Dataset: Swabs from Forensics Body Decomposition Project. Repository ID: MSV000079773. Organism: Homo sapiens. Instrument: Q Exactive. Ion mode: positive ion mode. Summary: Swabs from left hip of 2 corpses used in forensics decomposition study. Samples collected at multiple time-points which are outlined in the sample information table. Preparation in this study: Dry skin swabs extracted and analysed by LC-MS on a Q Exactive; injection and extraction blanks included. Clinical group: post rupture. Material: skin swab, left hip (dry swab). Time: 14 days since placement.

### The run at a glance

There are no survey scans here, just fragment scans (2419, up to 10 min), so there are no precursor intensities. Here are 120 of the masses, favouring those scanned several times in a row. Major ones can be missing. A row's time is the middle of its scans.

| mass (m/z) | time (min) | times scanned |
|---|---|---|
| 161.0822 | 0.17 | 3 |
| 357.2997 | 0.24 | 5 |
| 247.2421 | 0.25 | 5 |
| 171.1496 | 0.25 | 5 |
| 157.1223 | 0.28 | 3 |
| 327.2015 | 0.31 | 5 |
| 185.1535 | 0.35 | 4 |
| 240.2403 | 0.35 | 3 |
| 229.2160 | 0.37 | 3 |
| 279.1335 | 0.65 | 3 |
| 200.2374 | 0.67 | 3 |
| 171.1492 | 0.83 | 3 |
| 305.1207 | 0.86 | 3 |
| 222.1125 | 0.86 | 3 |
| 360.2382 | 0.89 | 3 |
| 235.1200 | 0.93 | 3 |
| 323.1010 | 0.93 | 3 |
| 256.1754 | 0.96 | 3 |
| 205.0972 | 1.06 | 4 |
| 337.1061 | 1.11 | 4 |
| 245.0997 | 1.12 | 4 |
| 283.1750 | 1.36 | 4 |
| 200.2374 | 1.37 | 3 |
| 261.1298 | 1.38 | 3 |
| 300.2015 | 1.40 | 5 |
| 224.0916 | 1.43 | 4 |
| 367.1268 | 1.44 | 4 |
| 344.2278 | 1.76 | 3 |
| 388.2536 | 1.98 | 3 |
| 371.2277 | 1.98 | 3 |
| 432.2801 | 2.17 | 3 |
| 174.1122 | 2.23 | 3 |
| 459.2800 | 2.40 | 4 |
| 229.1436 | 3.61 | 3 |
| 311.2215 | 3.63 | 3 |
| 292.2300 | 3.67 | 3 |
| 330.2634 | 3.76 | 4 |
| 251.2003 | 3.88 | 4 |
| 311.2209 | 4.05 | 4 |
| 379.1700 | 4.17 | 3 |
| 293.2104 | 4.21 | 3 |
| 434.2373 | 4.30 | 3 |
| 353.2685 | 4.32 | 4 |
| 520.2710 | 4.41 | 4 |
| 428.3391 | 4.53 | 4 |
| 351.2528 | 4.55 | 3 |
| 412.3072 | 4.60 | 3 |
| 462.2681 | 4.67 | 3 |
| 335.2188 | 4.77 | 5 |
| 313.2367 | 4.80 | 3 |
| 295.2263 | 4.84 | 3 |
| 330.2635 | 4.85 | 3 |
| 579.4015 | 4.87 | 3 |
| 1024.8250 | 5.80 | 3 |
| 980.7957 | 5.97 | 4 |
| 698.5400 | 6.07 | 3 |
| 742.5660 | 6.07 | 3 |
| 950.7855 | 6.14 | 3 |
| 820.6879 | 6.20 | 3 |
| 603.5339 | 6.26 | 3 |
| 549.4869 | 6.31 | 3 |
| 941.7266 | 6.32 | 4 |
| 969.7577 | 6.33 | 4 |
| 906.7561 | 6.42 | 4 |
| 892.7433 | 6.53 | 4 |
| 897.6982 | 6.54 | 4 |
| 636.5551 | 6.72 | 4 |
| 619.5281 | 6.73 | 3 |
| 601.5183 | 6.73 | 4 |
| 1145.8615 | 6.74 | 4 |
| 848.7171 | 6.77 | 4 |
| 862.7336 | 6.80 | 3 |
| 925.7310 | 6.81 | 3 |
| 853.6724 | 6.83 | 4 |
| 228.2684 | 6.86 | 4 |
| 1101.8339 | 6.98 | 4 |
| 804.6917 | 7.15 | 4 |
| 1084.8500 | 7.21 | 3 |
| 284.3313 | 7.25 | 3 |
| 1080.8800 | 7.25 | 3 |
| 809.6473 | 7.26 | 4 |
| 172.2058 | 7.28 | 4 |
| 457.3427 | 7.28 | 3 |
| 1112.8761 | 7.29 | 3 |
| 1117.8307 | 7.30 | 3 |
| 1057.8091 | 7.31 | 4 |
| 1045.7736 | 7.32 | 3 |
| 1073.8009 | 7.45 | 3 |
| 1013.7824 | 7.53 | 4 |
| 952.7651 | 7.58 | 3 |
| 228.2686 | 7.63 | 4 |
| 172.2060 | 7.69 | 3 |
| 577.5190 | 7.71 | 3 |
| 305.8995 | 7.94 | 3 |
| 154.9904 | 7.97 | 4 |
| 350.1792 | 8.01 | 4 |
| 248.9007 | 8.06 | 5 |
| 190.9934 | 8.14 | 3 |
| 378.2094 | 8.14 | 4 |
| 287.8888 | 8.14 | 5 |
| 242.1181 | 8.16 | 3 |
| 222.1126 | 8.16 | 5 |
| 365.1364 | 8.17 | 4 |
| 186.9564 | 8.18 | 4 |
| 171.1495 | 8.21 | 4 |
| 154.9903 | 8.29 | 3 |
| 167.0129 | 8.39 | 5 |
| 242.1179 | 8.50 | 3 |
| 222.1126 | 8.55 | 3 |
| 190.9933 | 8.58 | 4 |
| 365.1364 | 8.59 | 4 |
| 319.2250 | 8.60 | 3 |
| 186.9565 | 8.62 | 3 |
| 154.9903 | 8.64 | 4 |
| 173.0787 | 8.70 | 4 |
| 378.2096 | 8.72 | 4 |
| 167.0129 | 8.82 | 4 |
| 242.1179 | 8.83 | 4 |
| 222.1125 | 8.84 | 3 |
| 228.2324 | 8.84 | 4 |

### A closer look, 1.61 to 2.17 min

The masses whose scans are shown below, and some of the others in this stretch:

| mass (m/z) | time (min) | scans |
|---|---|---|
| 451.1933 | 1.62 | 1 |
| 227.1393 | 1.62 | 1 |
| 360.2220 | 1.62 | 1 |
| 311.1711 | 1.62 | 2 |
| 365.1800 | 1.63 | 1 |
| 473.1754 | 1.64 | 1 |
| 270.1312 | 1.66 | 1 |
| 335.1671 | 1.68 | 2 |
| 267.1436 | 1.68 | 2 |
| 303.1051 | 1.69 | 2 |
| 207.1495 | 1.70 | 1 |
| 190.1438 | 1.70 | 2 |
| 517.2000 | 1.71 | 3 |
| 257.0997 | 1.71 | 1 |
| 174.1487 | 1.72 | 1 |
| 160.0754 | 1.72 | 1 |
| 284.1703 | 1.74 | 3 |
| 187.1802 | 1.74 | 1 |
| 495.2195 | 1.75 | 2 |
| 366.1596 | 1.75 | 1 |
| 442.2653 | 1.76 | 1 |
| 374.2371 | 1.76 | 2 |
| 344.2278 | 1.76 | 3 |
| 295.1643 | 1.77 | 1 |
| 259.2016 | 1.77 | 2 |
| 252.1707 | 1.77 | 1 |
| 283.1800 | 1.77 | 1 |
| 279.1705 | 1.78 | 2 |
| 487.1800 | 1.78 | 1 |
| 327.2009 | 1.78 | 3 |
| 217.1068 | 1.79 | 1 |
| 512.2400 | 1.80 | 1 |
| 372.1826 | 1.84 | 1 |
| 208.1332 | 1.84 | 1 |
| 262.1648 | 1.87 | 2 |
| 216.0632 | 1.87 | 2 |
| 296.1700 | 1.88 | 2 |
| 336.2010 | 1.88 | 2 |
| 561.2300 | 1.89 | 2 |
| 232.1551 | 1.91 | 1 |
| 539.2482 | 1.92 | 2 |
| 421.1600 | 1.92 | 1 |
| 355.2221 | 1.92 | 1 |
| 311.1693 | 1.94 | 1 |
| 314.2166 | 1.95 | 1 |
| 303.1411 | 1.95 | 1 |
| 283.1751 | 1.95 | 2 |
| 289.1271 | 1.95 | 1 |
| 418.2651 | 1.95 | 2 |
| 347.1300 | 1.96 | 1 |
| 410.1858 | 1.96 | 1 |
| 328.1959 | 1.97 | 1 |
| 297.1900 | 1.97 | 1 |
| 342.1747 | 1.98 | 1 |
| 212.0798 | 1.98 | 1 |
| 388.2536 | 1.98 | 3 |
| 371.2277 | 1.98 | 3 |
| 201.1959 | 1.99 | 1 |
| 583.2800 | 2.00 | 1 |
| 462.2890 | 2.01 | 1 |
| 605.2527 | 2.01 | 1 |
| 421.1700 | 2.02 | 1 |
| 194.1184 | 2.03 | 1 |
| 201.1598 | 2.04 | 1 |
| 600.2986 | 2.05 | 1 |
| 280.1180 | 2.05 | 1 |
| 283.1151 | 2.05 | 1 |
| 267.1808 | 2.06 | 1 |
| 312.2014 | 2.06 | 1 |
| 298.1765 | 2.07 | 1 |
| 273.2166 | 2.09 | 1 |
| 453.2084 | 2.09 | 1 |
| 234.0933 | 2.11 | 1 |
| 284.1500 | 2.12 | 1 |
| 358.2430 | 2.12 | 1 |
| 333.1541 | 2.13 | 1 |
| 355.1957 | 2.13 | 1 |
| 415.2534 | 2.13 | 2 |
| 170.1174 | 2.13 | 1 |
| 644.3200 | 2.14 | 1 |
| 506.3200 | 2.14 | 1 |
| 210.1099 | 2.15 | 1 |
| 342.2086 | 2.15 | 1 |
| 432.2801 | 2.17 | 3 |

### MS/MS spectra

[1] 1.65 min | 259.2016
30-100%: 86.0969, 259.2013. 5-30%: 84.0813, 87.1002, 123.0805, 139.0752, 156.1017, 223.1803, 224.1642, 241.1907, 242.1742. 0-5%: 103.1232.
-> C13H27N2O3+; most likely C13H26N2O3 as [M+H]+. No structure assigned. Estimated probability 0.92.
Annotated peaks:
  m/z 259.2013 precursor
  m/z 241.1907 C13H25N2O2+ loss of H2O
  m/z 224.1642 C13H22NO2+ loss of H2O + NH3
  m/z 223.1803 C13H23N2O+ loss of 2 H2O
  m/z 156.1017 C8H14NO2+
  m/z 139.0752 C8H11O2+
  m/z 123.0805 C8H11O+
  m/z 103.1232 C5H15N2+
  m/z 86.0969 C5H12N+
  m/z 84.0813 C5H10N+
Ranked candidates for C13H26N2O3 [M+H]+:
  NCCCCCNC(=O)CCCCCCC(=O)O (in silico), p=16%
  other, p=84%

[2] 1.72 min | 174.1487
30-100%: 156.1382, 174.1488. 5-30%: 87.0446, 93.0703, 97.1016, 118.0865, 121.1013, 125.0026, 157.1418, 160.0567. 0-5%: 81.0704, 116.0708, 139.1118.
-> Tentatively 9-aminononanoic acid, NCCCCCCCCC(=O)O (C9H19NO2, [M+H]+). Estimated probability 0.63.
Annotated peaks:
  m/z 174.1488 precursor
  m/z 156.1382 C9H18NO+ loss of H2O
  m/z 139.1118 C9H15O+ loss of H2O + NH3
  m/z 118.0865 C5H12NO2+ loss of C4H8
  m/z 116.0708 C5H10NO2+ loss of C4H10
  m/z 97.1016 C7H13+ loss of C2H7NO2
  m/z 93.0703 C7H9+
  m/z 87.0446 C4H7O2+ loss of C5H13N
  m/z 81.0704 C6H9+
Ranked candidates for C9H19NO2 [M+H]+:
  9-aminononanoic acid, NCCCCCCCCC(=O)O, p=63%
  other, p=37%

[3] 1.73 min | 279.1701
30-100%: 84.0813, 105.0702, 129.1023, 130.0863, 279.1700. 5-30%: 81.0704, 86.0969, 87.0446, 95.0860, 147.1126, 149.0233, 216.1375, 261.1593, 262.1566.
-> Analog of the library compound (NCCCCC(NC(=O)Cc1ccccc1)C(=O)O); mass difference +14.0157, +CH2. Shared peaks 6, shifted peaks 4. That gives C15H22N2O3 ([M+H]+). The formula is firmer than the structure.
Annotated peaks:
  m/z 279.1700 precursor
  m/z 261.1593 C15H21N2O2+ loss of H2O
  m/z 147.1126 C6H15N2O2+
  m/z 130.0863 C6H12NO2+
  m/z 129.1023 C6H13N2O+
  m/z 105.0702 C8H9+
  m/z 84.0813 C5H10N+
  m/z 81.0704 C6H9+

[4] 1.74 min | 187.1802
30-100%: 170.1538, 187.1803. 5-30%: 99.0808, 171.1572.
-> C10H23N2O+; most likely C10H22N2O as [M+H]+. No structure assigned. Estimated probability 0.98. Likely class: Carboximidic acids and derivatives.
Annotated peaks:
  m/z 187.1803 precursor
  m/z 170.1538 C10H20NO+ loss of NH3
  m/z 99.0808 C6H11O+ loss of C4H12N2

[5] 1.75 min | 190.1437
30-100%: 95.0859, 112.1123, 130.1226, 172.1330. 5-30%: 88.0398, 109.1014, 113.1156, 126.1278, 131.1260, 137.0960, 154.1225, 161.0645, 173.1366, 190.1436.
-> C9H20NO3+; most likely C9H19NO3 as [M+H]+. No structure assigned. Estimated probability 0.99. Likely class: Carboxylic acids and derivatives.
Annotated peaks:
  m/z 190.1436 precursor
  m/z 172.1330 C9H18NO2+ loss of H2O
  m/z 154.1225 C9H16NO+ loss of 2 H2O
  m/z 137.0960 C9H13O+ loss of 2 H2O + NH3
  m/z 130.1226 C7H16NO+ loss of C2H4O2
  m/z 126.1278 C8H16N+ loss of CH2O2 + H2O
  m/z 112.1123 C7H14N+ loss of C2H6O3
  m/z 109.1014 C8H13+
  m/z 95.0859 C7H11+
  m/z 88.0398 C3H6NO2+
Ranked candidates for C9H19NO3 [M+H]+:
  CCCCCC(O)C(N)CC(=O)O (in silico), p=13%
  other, p=87%

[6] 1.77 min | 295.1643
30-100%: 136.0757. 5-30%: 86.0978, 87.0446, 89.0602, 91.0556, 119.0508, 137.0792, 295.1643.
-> Formula C15H22N2O4, ion [M+H]+. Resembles H-Tyr-Leu-OH (N(C(=O)C(N)Cc1ccc(O)cc1)C(CC(C)C)C(=O)O) but not peak for peak; possibly an isomer. Could also be H-Tyr-Ile-OH (CCC(C)C(NC(=O)C(N)Cc1ccc(O)cc1)C(=O)O). Belongs to Organic acids and derivatives > Carboxylic acids and derivatives.
Annotated peaks:
  m/z 295.1643 precursor
  m/z 136.0757 C8H10NO+

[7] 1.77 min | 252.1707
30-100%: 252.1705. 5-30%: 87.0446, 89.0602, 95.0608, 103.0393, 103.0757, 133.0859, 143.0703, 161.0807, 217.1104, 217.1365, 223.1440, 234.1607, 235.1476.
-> Neutral losses: H2O to 234.1607. Small ions: 103.0757 C5H11O2+, 95.0608 C5H7N2+, 89.0602 C4H9O2+, 87.0446 C4H7O2+. Commonly read as 89.0602 (polyethylene glycol unit), though other structures fit.

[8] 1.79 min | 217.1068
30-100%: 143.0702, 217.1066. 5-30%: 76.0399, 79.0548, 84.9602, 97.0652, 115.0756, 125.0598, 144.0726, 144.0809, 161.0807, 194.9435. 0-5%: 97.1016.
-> Ion formula probably C10H17O5+. Estimated probability 0.82.
Annotated peaks:
  m/z 217.1066 precursor
  m/z 161.0807 C7H13O4+ loss of C3H4O
  m/z 143.0702 C7H11O3+ loss of C3H6O2
  m/z 125.0598 C7H9O2+ loss of C3H8O3
  m/z 115.0756 C6H11O2+
  m/z 97.1016 C7H13+
  m/z 97.0652 C6H9O+
  m/z 79.0548 C6H7+

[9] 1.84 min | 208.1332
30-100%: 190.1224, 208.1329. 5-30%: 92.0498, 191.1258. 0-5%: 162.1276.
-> Composition C12H18NO2+; not identified further. Estimated probability 1.00. Likely class: Pyridines and derivatives.
Annotated peaks:
  m/z 208.1329 precursor
  m/z 190.1224 C12H16NO+ loss of H2O
  m/z 162.1276 C11H16N+ loss of CH2O2
  m/z 92.0498 C6H6N+

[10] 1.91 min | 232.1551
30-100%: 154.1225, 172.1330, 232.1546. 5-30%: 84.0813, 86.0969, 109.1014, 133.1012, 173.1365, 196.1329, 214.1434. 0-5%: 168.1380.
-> Composition C11H22NO4+; not identified further. Estimated probability 1.00.
Annotated peaks:
  m/z 232.1546 precursor
  m/z 214.1434 C11H20NO3+ loss of H2O
  m/z 196.1329 C11H18NO2+ loss of 2 H2O
  m/z 172.1330 C9H18NO2+ loss of C2H4O2
  m/z 168.1380 C10H18NO+ loss of CH2O2 + H2O
  m/z 154.1225 C9H16NO+ loss of C2H6O3
  m/z 109.1014 C8H13+
  m/z 86.0969 C5H12N+
  m/z 84.0813 C5H10N+

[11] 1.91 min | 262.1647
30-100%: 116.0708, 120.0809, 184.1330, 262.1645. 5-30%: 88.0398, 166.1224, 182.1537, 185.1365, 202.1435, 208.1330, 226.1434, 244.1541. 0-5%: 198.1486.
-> C12H24NO5+; most likely C12H23NO5 as [M+H]+. No structure assigned. Estimated probability 0.98.
Annotated peaks:
  m/z 262.1645 precursor
  m/z 244.1541 C12H22NO4+ loss of H2O
  m/z 226.1434 C12H20NO3+ loss of 2 H2O
  m/z 208.1330 C12H18NO2+ loss of 3 H2O
  m/z 202.1435 C10H20NO3+ loss of C2H4O2
  m/z 198.1486 C11H20NO2+ loss of CH2O2 + H2O
  m/z 184.1330 C10H18NO2+ loss of C2H6O3
  m/z 182.1537 C11H20NO+ loss of CH4O4
  m/z 166.1224 C10H16NO+
  m/z 120.0809 C8H10N+
  m/z 116.0708 C5H10NO2+
  m/z 88.0398 C3H6NO2+

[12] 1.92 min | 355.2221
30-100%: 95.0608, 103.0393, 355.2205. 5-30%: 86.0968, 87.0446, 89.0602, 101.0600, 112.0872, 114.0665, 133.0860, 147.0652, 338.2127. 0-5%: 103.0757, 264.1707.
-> Small ions: 114.0665 C4H8N3O+, 103.0757 C5H11O2+, 103.0393 C4H7O3+, 101.0600 C5H9O2+, 95.0608 C5H7N2+, 89.0602 C4H9O2+, 87.0446 C4H7O2+, 86.0968 C5H12N+. Commonly read as 89.0602 (polyethylene glycol unit), though other structures fit.

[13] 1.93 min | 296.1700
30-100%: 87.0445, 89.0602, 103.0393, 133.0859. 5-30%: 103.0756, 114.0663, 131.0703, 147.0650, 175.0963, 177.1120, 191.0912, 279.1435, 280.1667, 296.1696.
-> C12H26NO7+; most likely C12H22O7 as [M+NH4]+. No structure assigned. Estimated probability 0.92.
Annotated peaks:
  m/z 296.1696 precursor
  m/z 279.1435 C12H23O7+ loss of NH3
  m/z 191.0912 C8H15O5+
  m/z 177.1120 C8H17O4+
  m/z 175.0963 C8H15O4+
  m/z 147.0650 C6H11O4+
  m/z 131.0703 C6H11O3+
  m/z 103.0756 C5H11O2+
  m/z 103.0393 C4H7O3+
  m/z 89.0602 C4H9O2+
  m/z 87.0445 C4H7O2+
Ranked candidates for C12H22O7 [M+NH4]+:
  1,4,7,10,13,16-hexaoxacyclooctadecan-2-one, O=C1COCCOCCOCCOCCOCCO1, p=49%
  other, p=51%

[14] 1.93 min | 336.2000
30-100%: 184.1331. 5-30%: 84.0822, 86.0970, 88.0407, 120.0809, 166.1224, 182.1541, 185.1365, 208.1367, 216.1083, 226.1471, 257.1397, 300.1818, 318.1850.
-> Candidate ion formulas, none certain: C15H30NO7+, score 0.22. Small ions: 120.0809 C8H10N+, 86.0970 C5H12N+. Commonly read as 86.0970 (leucine or isoleucine immonium), though other structures fit.

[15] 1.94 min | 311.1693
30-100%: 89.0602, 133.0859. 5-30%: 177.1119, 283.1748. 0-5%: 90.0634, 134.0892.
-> Likely O=COCCOCCOCCOCCOCCOCCO (C13H26O8, [M+H]+). Estimated probability 0.70.
Annotated peaks:
  m/z 283.1748 C12H27O7+ loss of CO
  m/z 177.1119 C8H17O4+
  m/z 89.0602 C4H9O2+
Ranked candidates for C13H26O8 [M+H]+:
  O=COCCOCCOCCOCCOCCOCCO, p=70%
  other, p=30%

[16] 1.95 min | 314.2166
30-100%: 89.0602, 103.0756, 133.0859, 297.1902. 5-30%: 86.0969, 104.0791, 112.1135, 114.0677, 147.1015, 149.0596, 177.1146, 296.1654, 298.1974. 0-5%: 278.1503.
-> Likely hexaethylene glycol monomethyl ether, COCCOCCOCCOCCOCCOCCO (C13H28O7, [M+NH4]+). Estimated probability 0.78. Likely class: Organooxygen compounds.
Annotated peaks:
  m/z 297.1902 C13H29O7+ loss of NH3
  m/z 149.0596 C9H9O2+
  m/z 147.1015 C7H15O3+
  m/z 103.0756 C5H11O2+
  m/z 89.0602 C4H9O2+
Ranked candidates for C13H28O7 [M+NH4]+:
  hexaethylene glycol monomethyl ether, COCCOCCOCCOCCOCCOCCO, p=78%
  other, p=22%

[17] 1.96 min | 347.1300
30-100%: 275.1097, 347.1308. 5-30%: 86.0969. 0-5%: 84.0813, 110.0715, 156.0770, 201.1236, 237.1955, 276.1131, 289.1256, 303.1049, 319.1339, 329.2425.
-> Small ions: 156.0770 C6H10N3O2+, 110.0715 C5H8N3+, 86.0969 C5H12N+. Commonly read as 86.0969 (leucine or isoleucine immonium), though other structures fit.

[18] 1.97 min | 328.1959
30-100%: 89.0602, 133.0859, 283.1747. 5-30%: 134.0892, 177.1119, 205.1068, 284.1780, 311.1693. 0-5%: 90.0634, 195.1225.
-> Appears at about the same time as scan 15, and together they fit one molecule, C13H26O8, as [M+H]+ there and [M+NH4]+ here. Likely O=COCCOCCOCCOCCOCCOCCO (C13H26O8, [M+NH4]+). Estimated probability 0.74. Likely class: Carboxylic acids and derivatives.
Annotated peaks:
  m/z 311.1693 C13H27O8+ loss of NH3
  m/z 283.1747 C12H27O7+ loss of CH3NO
  m/z 195.1225 C8H19O5+
  m/z 177.1119 C8H17O4+
  m/z 89.0602 C4H9O2+
Ranked candidates for C13H26O8 [M+NH4]+:
  O=COCCOCCOCCOCCOCCOCCO, p=74%
  other, p=26%

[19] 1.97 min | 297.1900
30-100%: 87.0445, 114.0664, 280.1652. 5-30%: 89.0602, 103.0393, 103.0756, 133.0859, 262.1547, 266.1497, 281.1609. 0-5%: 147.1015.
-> Comes out with scan 16, and together they fit one molecule, C13H28O7, as [M+NH4]+ there and [M+H]+ here. The ion is then C13H29O7+.
Annotated peaks:
  m/z 281.1609 C12H25O7+ loss of CH4
  m/z 147.1015 C7H15O3+
  m/z 103.0756 C5H11O2+
  m/z 103.0393 C4H7O3+
  m/z 89.0602 C4H9O2+
  m/z 87.0445 C4H7O2+
Ranked candidates for C13H28O7 [M+H]+:
  hexaethylene glycol monomethyl ether, COCCOCCOCCOCCOCCOCCO, p=41%
  other, p=59%

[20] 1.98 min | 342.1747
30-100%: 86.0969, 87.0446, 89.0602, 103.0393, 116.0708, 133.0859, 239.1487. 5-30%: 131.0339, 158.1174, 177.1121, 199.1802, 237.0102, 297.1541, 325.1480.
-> Composition C13H28NO9+; not identified further. This scan alone may not settle the call. Estimated probability 0.96.
Annotated peaks:
  m/z 297.1541 C12H25O8+ loss of CH3NO
  m/z 239.1487 C10H23O6+
  m/z 177.1121 C8H17O4+
  m/z 158.1174 C8H16NO2+
  m/z 131.0339 C5H7O4+
  m/z 103.0393 C4H7O3+
  m/z 89.0602 C4H9O2+
  m/z 87.0446 C4H7O2+

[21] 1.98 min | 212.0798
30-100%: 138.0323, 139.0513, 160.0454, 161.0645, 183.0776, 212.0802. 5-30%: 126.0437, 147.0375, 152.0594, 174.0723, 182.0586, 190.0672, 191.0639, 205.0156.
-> Neutral losses: C2H4O2 to 152.0594.

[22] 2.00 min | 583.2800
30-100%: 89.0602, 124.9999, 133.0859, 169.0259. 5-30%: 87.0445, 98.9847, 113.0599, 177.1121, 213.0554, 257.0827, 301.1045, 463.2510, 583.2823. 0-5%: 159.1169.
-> Small ions: 113.0599 C6H9O2+, 89.0602 C4H9O2+, 87.0445 C4H7O2+. Commonly read as 89.0602 (polyethylene glycol unit), though other structures fit.

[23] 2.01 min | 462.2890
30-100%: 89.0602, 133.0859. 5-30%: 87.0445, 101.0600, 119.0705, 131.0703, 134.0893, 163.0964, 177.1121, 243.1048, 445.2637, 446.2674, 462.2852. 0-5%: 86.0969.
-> C19H44NO11+; most likely C19H40O11 as [M+NH4]+. No structure assigned. Estimated probability 0.96.
Annotated peaks:
  m/z 445.2637 C19H41O11+ loss of NH3
  m/z 177.1121 C8H17O4+
  m/z 163.0964 C7H15O4+
  m/z 131.0703 C6H11O3+
  m/z 119.0705 C5H11O3+
  m/z 101.0600 C5H9O2+
  m/z 89.0602 C4H9O2+
  m/z 87.0445 C4H7O2+
Ranked candidates for C19H40O11 [M+NH4]+:
  OCCOCCOCCOCCOCCOCCOCCOCCOCC(O)CO (in silico), p=8%
  OCCOCCOCCOCCOCCOCCOCCOCCOCCOCO, p=3%
  other, p=89%

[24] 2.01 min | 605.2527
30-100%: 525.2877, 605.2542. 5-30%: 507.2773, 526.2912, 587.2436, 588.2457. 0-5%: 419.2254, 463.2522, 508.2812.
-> C22H47NaO15P+; most likely C22H47O15P as [M+Na]+. No structure assigned. Estimated probability 0.78.
Annotated peaks:
  m/z 605.2542 precursor
  m/z 587.2436 C22H45NaO14P+ loss of H2O
  m/z 525.2877 C22H46NaO12+ loss of HPO3
  m/z 507.2773 C22H44NaO11+ loss of H3PO4
  m/z 463.2522 C20H40NaO10+
  m/z 419.2254 C18H36NaO9+
Ranked candidates for C22H47O15P [M+Na]+:
  O=P(O)(O)OCCOCCOCCOCCOCCOCCOCCOCCOCCOCCOCCO (in silico), p=15%
  other, p=85%

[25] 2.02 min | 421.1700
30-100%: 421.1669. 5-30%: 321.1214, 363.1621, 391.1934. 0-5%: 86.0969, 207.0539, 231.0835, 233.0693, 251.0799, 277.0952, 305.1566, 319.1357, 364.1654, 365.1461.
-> Small ions: 86.0969 C5H12N+.

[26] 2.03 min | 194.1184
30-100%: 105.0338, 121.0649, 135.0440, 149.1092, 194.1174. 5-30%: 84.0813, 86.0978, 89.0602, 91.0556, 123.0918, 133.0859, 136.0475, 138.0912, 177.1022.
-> Ion formula probably C11H16NO2+. This scan alone may not settle the call. Estimated probability 0.89.
Annotated peaks:
  m/z 194.1174 precursor
  m/z 138.0912 C8H12NO+ loss of C3H4O
  m/z 135.0440 C8H7O2+ loss of C3H9N
  m/z 121.0649 C8H9O+ loss of C3H7NO
  m/z 105.0338 C7H5O+ loss of C4H11NO
  m/z 84.0813 C5H10N+

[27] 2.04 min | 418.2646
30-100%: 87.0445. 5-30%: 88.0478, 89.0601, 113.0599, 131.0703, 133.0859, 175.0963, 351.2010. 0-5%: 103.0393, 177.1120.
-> [M+NH4]+ of C17H36O10; a weak lead is COC(O)COCCOCCOCCOCCOCCOCCOCCO or something close to it. Estimated probability 0.51.
Annotated peaks:
  m/z 351.2010 C16H31O8+
  m/z 177.1120 C8H17O4+
  m/z 175.0963 C8H15O4+
  m/z 131.0703 C6H11O3+
  m/z 113.0599 C6H9O2+
  m/z 103.0393 C4H7O3+
  m/z 89.0601 C4H9O2+
  m/z 87.0445 C4H7O2+
Ranked candidates for C17H36O10 [M+NH4]+:
  COC(O)COCCOCCOCCOCCOCCOCCOCCO, p=17%
  other, p=83%

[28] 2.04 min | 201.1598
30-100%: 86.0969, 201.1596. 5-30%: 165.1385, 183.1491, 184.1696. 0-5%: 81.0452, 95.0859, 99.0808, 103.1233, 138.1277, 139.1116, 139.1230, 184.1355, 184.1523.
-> Composition C10H21N2O2+; not identified further. Estimated probability 0.92.
Annotated peaks:
  m/z 201.1596 precursor
  m/z 183.1491 C10H19N2O+ loss of H2O
  m/z 165.1385 C10H17N2+ loss of 2 H2O
  m/z 139.1230 C8H15N2+ loss of C2H6O2
  m/z 139.1116 C9H15O+ loss of CH6N2O
  m/z 138.1277 C9H16N+ loss of CH5NO2
  m/z 103.1233 C5H15N2+ loss of C5H6O2
  m/z 99.0808 C6H11O+
  m/z 95.0859 C7H11+
  m/z 86.0969 C5H12N+
  m/z 81.0452 C4H5N2+

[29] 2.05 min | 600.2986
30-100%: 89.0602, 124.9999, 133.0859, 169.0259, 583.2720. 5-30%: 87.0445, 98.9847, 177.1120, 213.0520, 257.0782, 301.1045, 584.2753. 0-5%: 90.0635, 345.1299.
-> Elutes with scan 24, and the two masses fit one molecule, C22H47O15P, as [M+Na]+ there and [M+NH4]+ here. So this ion is probably C22H51NO15P+.
Annotated peaks:
  m/z 583.2720 C22H48O15P+ loss of NH3
  m/z 301.1045 C10H22O8P+
  m/z 257.0782 C8H18O7P+
  m/z 213.0520 C6H14O6P+
  m/z 177.1120 C8H17O4+
  m/z 169.0259 C4H10O5P+
  m/z 124.9999 C2H6O4P+
  m/z 98.9847 H4O4P+
  m/z 89.0602 C4H9O2+
  m/z 87.0445 C4H7O2+
Ranked candidates for C22H47O15P [M+NH4]+:
  O=P(O)(O)OCCOCCOCCOCCOCCOCCOCCOCCOCCOCCOCCO (in silico), p=20%
  other, p=80%

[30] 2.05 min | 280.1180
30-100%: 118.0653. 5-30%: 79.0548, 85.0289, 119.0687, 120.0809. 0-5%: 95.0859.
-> C14H18NO5+; most likely C14H17NO5 as [M+H]+. No structure assigned. Estimated probability 0.93.
Annotated peaks:
  m/z 120.0809 C8H10N+
  m/z 118.0653 C8H8N+
  m/z 95.0859 C7H11+
  m/z 85.0289 C4H5O2+
  m/z 79.0548 C6H7+
Ranked candidates for C14H17NO5 [M+H]+:
  iglu#1, OCC1OC(n2ccc3ccccc32)C(O)C(O)C1O, p=53%
  other, p=47%

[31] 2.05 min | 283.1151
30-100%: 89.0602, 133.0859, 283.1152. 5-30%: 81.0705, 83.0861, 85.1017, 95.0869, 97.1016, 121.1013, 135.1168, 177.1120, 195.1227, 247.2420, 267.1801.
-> Ion formula probably C12H20NaO6+. Estimated probability 0.66.
Annotated peaks:
  m/z 283.1152 precursor
  m/z 195.1227 C8H19O5+ loss of C4HNaO
  m/z 177.1120 C8H17O4+
  m/z 135.1168 C10H15+
  m/z 97.1016 C7H13+
  m/z 89.0602 C4H9O2+
  m/z 85.1017 C6H13+
  m/z 83.0861 C6H11+
  m/z 81.0705 C6H9+

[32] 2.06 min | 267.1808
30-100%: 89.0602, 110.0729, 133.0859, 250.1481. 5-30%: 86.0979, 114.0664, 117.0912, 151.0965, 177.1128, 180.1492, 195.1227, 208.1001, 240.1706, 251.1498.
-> Ion formula probably C12H27O6+. Estimated probability 0.69.
Annotated peaks:
  m/z 195.1227 C8H19O5+ loss of C4H8O
  m/z 177.1128 C8H17O4+ loss of C4H10O2
  m/z 151.0965 C6H15O4+
  m/z 117.0912 C6H13O2+
  m/z 89.0602 C4H9O2+

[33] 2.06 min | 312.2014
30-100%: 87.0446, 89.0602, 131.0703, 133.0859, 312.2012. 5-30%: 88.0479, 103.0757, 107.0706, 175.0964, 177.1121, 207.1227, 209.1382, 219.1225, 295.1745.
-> C13H30NO7+; most likely C13H26O7 as [M+NH4]+. No structure assigned. Estimated probability 0.80.
Annotated peaks:
  m/z 312.2012 precursor
  m/z 295.1745 C13H27O7+ loss of NH3
  m/z 219.1225 C10H19O5+
  m/z 209.1382 C9H21O5+
  m/z 207.1227 C9H19O5+
  m/z 177.1121 C8H17O4+
  m/z 131.0703 C6H11O3+
  m/z 107.0706 C4H11O3+
  m/z 103.0757 C5H11O2+
  m/z 89.0602 C4H9O2+
  m/z 87.0446 C4H7O2+
Ranked candidates for C13H26O7 [M+NH4]+:
  COCCOCCOCCOCCOCCC(=O)OC, p=29%
  OCCOCCOCCOCCOCCOCC1CO1, p=4%
  COCCOCCOCCOCCOCCOCC=O, p=4%
  other, p=63%

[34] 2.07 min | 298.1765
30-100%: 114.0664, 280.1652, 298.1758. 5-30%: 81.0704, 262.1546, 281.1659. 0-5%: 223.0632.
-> Candidate ion formulas, none certain: C14H24N3O4+, score 0.80. If right, neutral C14H23N3O4, [M+H]+. Under C14H24N3O4+: fragments: 280.1652 C14H22N3O3+, 262.1546 C14H20N3O2+, 114.0664 C4H8N3O+, 81.0704 C6H9+.

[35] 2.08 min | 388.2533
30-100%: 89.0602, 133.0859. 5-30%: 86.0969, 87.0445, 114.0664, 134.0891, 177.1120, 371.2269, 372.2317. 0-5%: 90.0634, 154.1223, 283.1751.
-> Likely Octaethylene glycol, OCCOCCOCCOCCOCCOCCOCCOCCO (C16H34O9, [M+NH4]+). Estimated probability 0.88. Likely class: Organooxygen compounds.
Annotated peaks:
  m/z 371.2269 C16H35O9+ loss of NH3
  m/z 283.1751 C12H27O7+
  m/z 177.1120 C8H17O4+
  m/z 154.1223 C9H16NO+
  m/z 89.0602 C4H9O2+
  m/z 87.0445 C4H7O2+
Ranked candidates for C16H34O9 [M+NH4]+:
  Octaethylene glycol, OCCOCCOCCOCCOCCOCCOCCOCCO, p=88%
  other, p=12%

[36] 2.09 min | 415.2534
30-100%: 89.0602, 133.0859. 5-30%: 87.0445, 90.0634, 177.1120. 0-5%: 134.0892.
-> C18H38O10, [M+H]+: Nonaethylene glycol or an isomer (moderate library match). OCCOCCOCCOCCOCCOCCOCCOCCOCCO. (Organic oxygen compounds > Organooxygen compounds).
Annotated peaks:
  m/z 177.1120 C8H17O4+
  m/z 89.0602 C4H9O2+
  m/z 87.0445 C4H7O2+

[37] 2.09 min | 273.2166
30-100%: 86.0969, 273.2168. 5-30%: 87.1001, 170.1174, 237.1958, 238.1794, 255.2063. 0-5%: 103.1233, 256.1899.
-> C14H29N2O3+; most likely C14H28N2O3 as [M+H]+. No structure assigned. Estimated probability 0.99. Likely class: Fatty Acyls.
Annotated peaks:
  m/z 273.2168 precursor
  m/z 256.1899 C14H26NO3+ loss of NH3
  m/z 255.2063 C14H27N2O2+ loss of H2O
  m/z 238.1794 C14H24NO2+ loss of H2O + NH3
  m/z 237.1958 C14H25N2O+ loss of 2 H2O
  m/z 170.1174 C9H16NO2+
  m/z 103.1233 C5H15N2+
  m/z 86.0969 C5H12N+
Ranked candidates for C14H28N2O3 [M+H]+:
  NCCCCCNC(=O)CCCCCCCC(=O)O (in silico), p=20%
  other, p=80%

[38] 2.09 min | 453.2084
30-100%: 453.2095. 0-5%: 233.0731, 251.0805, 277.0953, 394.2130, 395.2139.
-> Elutes with scan 36, and the two masses fit one molecule, C18H38O10, as [M+H]+ there and [M+K]+ here. That would make the ion C18H38KO10+.

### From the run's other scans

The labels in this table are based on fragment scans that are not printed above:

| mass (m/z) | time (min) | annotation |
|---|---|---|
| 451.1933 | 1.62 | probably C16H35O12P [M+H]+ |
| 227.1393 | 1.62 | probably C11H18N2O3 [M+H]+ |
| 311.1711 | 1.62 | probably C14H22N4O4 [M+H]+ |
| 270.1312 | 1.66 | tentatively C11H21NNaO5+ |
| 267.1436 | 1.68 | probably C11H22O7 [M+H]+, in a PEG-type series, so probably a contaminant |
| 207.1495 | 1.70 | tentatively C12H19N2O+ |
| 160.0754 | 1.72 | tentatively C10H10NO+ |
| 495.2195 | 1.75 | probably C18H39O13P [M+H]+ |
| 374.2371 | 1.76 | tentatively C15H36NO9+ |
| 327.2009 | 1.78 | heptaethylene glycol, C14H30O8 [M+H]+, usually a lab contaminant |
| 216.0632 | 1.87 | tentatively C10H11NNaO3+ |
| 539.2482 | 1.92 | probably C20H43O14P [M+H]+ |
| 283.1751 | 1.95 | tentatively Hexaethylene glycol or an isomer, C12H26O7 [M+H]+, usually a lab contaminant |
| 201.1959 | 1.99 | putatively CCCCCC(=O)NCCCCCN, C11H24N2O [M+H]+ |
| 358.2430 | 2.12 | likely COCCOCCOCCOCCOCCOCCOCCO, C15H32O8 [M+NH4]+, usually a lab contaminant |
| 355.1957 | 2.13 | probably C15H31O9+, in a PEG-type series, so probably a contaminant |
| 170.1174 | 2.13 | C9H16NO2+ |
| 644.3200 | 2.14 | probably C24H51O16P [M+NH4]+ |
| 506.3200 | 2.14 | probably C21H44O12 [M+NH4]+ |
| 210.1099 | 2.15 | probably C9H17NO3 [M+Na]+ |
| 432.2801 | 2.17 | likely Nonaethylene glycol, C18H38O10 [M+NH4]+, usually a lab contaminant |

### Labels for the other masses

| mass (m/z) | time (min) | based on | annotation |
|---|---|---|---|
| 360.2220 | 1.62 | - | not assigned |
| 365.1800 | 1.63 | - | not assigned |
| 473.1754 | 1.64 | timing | probably [M+Na]+ of the molecule that gives 451.1933 (C16H35O12P) |
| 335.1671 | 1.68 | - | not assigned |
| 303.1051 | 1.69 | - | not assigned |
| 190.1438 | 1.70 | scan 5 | probably C9H19NO3 [M+H]+ |
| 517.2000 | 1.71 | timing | probably [M+Na]+ of the molecule that gives 495.2195 (C18H39O13P) |
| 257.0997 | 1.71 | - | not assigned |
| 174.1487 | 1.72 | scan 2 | tentatively 9-aminononanoic acid, C9H19NO2 [M+H]+ |
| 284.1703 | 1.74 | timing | probably [M+NH4]+ of the molecule that gives 267.1436 (C11H22O7), in a PEG-type series, so probably a contaminant |
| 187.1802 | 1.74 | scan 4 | probably C10H22N2O [M+H]+ |
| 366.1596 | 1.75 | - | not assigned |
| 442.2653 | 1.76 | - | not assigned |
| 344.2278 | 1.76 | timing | probably [M+NH4]+ of the molecule that gives 327.2009 (heptaethylene glycol), usually a lab contaminant |
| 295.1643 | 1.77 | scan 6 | tentatively H-Tyr-Leu-OH or an isomer, C15H22N2O4 [M+H]+ |
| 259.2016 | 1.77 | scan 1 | probably C13H26N2O3 [M+H]+ |
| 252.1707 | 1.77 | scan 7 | not assigned |
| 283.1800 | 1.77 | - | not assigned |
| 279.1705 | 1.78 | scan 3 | probably C15H22N2O3 [M+H]+ |
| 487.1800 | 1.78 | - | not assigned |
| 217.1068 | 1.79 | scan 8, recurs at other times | tentatively C10H17O5+ (perhaps background, or a peak's tail) |
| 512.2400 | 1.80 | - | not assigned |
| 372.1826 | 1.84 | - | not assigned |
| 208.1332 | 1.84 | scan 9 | C12H18NO2+ |
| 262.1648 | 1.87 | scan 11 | probably C12H23NO5 [M+H]+ |
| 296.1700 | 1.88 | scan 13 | probably C12H22O7 [M+NH4]+ |
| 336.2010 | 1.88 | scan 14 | not assigned |
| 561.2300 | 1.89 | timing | probably [M+Na]+ of the molecule that gives 539.2482 (C20H43O14P) |
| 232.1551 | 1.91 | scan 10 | C11H22NO4+ |
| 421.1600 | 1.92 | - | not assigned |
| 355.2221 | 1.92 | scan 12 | not assigned |
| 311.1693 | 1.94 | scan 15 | likely O=COCCOCCOCCOCCOCCOCCO, C13H26O8 [M+H]+, usually a lab contaminant |
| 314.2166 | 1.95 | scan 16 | likely hexaethylene glycol monomethyl ether, C13H28O7 [M+NH4]+, usually a lab contaminant |
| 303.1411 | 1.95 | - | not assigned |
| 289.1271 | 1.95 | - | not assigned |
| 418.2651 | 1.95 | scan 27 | tentatively COC(O)COCCOCCOCCOCCOCCOCCOCCO or an isomer, C17H36O10 [M+NH4]+, usually a lab contaminant |
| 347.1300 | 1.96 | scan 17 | not assigned |
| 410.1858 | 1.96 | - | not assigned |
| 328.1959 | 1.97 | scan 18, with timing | probably [M+NH4]+ of the molecule that gives 311.1693 (likely O=COCCOCCOCCOCCOCCOCCO), usually a lab contaminant |
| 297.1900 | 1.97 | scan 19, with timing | probably [M+H]+ of the molecule that gives 314.2166 (likely hexaethylene glycol monomethyl ether), usually a lab contaminant |
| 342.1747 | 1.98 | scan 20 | probably C13H28NO9+ |
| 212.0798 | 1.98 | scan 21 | not assigned |
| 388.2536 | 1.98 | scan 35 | likely Octaethylene glycol, C16H34O9 [M+NH4]+, usually a lab contaminant |
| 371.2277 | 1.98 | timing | probably [M+H]+ of the molecule that gives 388.2536 (likely Octaethylene glycol), usually a lab contaminant |
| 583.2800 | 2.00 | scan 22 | not assigned |
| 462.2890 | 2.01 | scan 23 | probably C19H40O11 [M+NH4]+ |
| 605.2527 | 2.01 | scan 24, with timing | probably [M+Na]+ of the molecule that gives 600.2986 (C22H47O15P) |
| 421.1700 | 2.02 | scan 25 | not assigned |
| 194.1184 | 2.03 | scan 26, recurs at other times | tentatively C11H16NO2+ (perhaps background, or a peak's tail) |
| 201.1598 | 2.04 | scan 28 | C10H21N2O2+ |
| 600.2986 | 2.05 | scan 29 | probably C22H47O15P [M+NH4]+ |
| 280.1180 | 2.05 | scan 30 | probably C14H17NO5 [M+H]+ |
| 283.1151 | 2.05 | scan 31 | tentatively C12H20NaO6+ |
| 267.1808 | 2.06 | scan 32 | tentatively C12H27O6+ |
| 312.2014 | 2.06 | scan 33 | probably C13H26O7 [M+NH4]+ |
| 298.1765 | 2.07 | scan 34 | not assigned |
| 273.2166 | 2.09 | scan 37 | probably C14H28N2O3 [M+H]+ |
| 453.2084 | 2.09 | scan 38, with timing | probably [M+K]+ of the molecule that gives 432.2801 (likely Nonaethylene glycol), usually a lab contaminant |
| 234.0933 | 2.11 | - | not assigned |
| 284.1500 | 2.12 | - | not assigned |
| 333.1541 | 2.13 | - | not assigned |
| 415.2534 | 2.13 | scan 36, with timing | probably [M+H]+ of the molecule that gives 432.2801 (likely Nonaethylene glycol), usually a lab contaminant |
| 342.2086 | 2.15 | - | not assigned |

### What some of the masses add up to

- At 1.62 min, 2 masses probably come from one molecule, C16H35O12P: 451.1933 [M+H]+ and 473.1754 [M+Na]+.
- At 1.68 min, 2 masses probably come from one molecule, C11H22O7, in a PEG-type series, so probably a contaminant: 267.1436 [M+H]+ and 284.1703 [M+NH4]+.
- At 1.75 min, 2 masses probably come from one molecule, C18H39O13P: 495.2195 [M+H]+ and 517.2000 [M+Na]+.
- At 1.78 min, 2 masses probably come from one molecule, heptaethylene glycol (C14H30O8), usually a lab contaminant: 327.2009 [M+H]+ and 344.2278 [M+NH4]+.
- At 1.92 min, 2 masses probably come from one molecule, C20H43O14P: 539.2482 [M+H]+ and 561.2300 [M+Na]+.
- At 1.94 min, 2 masses probably come from one molecule, likely O=COCCOCCOCCOCCOCCOCCO (C13H26O8), usually a lab contaminant: 311.1693 [M+H]+ and 328.1959 [M+NH4]+.
- At 1.95 min, 2 masses probably come from one molecule, likely hexaethylene glycol monomethyl ether (C13H28O7), usually a lab contaminant: 314.2166 [M+NH4]+ and 297.1900 [M+H]+.
- At 1.98 min, 2 masses probably come from one molecule, likely Octaethylene glycol (C16H34O9), usually a lab contaminant: 388.2536 [M+NH4]+ and 371.2277 [M+H]+.
- At 2.05 min, 2 masses probably come from one molecule, C22H47O15P: 600.2986 [M+NH4]+ and 605.2527 [M+Na]+.
- At 2.17 min, 3 masses probably come from one molecule, likely Nonaethylene glycol (C18H38O10), usually a lab contaminant: 432.2801 [M+NH4]+, 415.2534 [M+H]+ and 453.2084 [M+K]+.